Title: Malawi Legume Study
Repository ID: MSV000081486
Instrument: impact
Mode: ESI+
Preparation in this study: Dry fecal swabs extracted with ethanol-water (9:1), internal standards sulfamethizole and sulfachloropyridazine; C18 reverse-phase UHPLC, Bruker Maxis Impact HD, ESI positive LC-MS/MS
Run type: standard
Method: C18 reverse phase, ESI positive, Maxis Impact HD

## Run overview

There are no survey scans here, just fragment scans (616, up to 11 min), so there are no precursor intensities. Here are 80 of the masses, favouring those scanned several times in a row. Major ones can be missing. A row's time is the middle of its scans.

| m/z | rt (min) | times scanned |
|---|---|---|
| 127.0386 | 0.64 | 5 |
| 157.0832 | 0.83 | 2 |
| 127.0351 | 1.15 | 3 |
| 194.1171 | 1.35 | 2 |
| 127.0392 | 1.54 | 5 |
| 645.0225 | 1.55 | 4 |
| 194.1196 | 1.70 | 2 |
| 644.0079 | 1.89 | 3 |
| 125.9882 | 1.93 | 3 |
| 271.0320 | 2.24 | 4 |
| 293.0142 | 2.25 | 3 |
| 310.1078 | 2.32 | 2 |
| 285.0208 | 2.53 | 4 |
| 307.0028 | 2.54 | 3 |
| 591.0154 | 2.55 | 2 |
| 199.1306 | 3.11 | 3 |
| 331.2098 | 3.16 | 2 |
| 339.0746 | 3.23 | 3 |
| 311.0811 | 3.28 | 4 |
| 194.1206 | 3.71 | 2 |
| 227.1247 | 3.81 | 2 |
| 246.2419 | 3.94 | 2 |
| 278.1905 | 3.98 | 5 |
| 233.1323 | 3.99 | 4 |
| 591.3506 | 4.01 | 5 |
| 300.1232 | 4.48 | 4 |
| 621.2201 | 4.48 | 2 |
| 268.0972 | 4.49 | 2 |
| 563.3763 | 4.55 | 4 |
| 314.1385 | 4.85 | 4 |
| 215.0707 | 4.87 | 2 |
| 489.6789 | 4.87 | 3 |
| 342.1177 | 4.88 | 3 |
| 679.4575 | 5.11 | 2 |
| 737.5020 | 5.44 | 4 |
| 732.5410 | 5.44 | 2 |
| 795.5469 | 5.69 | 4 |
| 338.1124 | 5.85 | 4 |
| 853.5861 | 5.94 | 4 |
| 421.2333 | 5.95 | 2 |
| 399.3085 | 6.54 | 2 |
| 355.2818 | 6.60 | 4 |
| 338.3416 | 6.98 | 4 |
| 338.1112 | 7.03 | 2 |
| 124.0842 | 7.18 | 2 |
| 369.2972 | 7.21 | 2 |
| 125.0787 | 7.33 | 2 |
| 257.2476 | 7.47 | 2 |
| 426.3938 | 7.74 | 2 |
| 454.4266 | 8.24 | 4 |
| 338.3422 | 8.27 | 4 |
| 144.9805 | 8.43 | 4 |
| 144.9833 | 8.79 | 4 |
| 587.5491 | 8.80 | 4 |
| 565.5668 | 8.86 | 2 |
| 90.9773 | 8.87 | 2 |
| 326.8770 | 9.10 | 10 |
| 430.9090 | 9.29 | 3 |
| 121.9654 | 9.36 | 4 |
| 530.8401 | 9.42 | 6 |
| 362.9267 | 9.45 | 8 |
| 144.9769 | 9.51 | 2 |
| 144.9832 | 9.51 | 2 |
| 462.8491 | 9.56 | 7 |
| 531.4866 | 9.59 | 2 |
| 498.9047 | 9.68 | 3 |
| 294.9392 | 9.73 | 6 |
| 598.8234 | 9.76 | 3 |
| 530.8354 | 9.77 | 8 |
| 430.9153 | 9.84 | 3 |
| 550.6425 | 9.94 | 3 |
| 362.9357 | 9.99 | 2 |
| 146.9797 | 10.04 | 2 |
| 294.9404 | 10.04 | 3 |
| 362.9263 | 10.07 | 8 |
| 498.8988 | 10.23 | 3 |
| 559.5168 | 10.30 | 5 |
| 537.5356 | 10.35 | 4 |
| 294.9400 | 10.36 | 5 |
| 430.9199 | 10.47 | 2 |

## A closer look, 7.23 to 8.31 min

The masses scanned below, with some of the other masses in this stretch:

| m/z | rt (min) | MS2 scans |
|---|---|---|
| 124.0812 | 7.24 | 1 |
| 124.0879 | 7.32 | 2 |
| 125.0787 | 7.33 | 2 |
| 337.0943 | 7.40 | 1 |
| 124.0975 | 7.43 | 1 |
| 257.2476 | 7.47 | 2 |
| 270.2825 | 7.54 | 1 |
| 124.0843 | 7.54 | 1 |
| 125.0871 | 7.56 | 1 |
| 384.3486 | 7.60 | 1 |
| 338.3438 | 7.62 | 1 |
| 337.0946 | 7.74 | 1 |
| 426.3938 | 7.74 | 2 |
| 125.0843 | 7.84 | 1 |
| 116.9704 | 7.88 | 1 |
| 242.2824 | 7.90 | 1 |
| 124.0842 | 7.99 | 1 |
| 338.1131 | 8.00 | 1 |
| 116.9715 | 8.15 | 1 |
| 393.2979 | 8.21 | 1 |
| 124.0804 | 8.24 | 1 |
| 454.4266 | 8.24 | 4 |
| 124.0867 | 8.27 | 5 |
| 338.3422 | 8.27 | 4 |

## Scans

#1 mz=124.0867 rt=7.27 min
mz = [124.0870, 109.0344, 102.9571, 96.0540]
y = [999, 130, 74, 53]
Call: Ion formula C6H10N3+; adduct and structure open. A better scan would help confirm this.

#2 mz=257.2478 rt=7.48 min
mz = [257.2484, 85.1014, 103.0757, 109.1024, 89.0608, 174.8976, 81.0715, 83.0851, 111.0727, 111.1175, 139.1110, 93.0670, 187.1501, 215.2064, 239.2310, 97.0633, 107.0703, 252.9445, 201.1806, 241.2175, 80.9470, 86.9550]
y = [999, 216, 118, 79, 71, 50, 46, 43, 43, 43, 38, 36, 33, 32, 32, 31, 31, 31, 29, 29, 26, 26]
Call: C16H33O2+; most likely C16H32O2 as [M+H]+. No structure assigned. (p = 0.90). Class: Fatty Acyls.
Candidates for C16H32O2 [M+H]+, with the chance of each:
  Methyl pentadecanoate, CCCCCCCCCCCCCCC(=O)OC, p=7%
  Palmitic acid, CCCCCCCCCCCCCCCC(=O)O, p=4%
  not listed, p=89%
Peak assignments:
  m/z 83.0851 C6H11+
  m/z 85.1014 C6H13+
  m/z 103.0757 C5H11O2+
  m/z 109.1024 C8H13+
  m/z 111.1175 C8H15+
  m/z 139.1110 C9H15O+
  m/z 241.2175 C15H29O2+ (loss of CH4)
  m/z 257.2484 C16H33O2+ (precursor)

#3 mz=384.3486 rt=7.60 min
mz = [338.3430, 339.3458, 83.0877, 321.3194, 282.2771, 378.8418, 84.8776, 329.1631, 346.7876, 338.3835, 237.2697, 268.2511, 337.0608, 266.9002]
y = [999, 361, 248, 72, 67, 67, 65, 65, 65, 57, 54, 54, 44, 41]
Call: C23H46NO3+; most likely C23H45NO3 as [M+H]+. No structure assigned. A better scan would help confirm this. (p = 0.71).
Peak assignments:
  m/z 282.2771 C18H36NO+
  m/z 338.3430 C22H44NO+ (loss of CH2O2)

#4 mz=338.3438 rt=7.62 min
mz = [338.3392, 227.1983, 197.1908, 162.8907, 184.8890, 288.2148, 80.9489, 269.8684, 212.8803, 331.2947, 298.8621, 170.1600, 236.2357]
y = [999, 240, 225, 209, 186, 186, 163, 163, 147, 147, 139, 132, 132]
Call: Ion formula C22H44NO+; adduct and structure open. A better scan would help confirm this.

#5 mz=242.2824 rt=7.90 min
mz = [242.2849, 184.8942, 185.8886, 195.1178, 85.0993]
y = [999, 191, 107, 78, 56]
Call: Best ion formula, uncertain: C16H36N+. A better scan would help confirm this.

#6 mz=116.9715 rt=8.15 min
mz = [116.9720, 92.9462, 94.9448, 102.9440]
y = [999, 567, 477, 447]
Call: Reads as inorganic or metal-containing ion. (p = 0.80)

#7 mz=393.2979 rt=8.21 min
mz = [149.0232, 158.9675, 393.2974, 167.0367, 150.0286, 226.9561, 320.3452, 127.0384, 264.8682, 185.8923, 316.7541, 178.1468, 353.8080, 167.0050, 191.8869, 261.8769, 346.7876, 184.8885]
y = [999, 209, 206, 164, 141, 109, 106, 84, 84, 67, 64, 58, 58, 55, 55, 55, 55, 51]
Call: Best ion formula, uncertain: C24H41O4+. A better scan would help confirm this. (p = 0.84).
Peak assignments:
  m/z 127.0384 C6H7O3+
  m/z 149.0232 C8H5O3+
  m/z 393.2974 C24H41O4+ (precursor)

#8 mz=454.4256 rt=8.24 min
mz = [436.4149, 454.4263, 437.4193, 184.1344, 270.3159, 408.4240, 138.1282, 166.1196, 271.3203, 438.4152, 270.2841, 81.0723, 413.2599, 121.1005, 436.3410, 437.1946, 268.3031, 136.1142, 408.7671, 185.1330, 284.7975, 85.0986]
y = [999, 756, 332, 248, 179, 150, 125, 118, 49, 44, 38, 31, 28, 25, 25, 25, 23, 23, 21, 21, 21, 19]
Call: Ion formula C28H56NO3+; adduct and structure open. A better scan would help confirm this. (p = 0.97).
Candidates for C28H55NO3 [M+H]+, with the chance of each:
  10-(octadecylamino)-10-oxodecanoic acid, CCCCCCCCCCCCCCCCCCNC(=O)CCCCCCCCC(=O)O, p=29%
  not listed, p=71%
Peak assignments:
  m/z 138.1282 C9H16N+
  m/z 184.1344 C10H18NO2+
  m/z 270.3159 C18H40N+
  m/z 436.4149 C28H54NO2+ (loss of H2O)
  m/z 454.4263 C28H56NO3+ (precursor)

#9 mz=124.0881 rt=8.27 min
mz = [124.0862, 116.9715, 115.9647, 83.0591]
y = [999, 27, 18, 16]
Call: Best ion formula, uncertain: C6H10N3+.

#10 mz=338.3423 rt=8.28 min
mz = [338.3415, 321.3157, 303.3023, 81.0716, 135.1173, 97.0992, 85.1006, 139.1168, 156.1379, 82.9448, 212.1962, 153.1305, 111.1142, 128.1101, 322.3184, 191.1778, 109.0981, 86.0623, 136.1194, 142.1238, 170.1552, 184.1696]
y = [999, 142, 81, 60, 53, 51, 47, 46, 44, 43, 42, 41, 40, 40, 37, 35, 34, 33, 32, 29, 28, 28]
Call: Likely the lipid FA 22:1 amide (C22H43NO, [M+H]+).

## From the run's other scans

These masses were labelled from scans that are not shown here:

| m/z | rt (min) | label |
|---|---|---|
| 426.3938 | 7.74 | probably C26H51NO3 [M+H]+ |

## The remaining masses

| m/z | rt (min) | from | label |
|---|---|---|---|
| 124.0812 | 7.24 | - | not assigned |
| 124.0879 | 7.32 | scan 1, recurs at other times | probably C6H10N3+ (perhaps background, or a peak's tail) |
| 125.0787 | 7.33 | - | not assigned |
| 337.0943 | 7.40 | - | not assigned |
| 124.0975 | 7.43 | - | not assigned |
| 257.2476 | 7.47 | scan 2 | probably C16H32O2 [M+H]+ |
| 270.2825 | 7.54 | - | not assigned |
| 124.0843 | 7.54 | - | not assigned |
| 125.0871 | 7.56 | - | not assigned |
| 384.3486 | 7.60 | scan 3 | probably C23H45NO3 [M+H]+ |
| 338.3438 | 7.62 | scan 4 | probably C22H44NO+ |
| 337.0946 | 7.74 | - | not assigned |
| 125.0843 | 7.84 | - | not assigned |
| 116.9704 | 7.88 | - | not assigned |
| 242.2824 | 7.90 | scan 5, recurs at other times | tentatively C16H36N+ (perhaps background, or a peak's tail) |
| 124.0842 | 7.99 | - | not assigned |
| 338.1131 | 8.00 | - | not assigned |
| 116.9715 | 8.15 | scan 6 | probably an inorganic or metal-containing ion |
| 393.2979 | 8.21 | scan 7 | tentatively C24H41O4+ |
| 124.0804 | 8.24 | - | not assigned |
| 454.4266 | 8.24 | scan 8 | probably C28H56NO3+ |
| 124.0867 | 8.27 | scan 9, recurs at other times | tentatively C6H10N3+ (perhaps background, or a peak's tail) |
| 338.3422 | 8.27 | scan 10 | likely FA 22:1 amide, C22H43NO [M+H]+, usually a lab contaminant |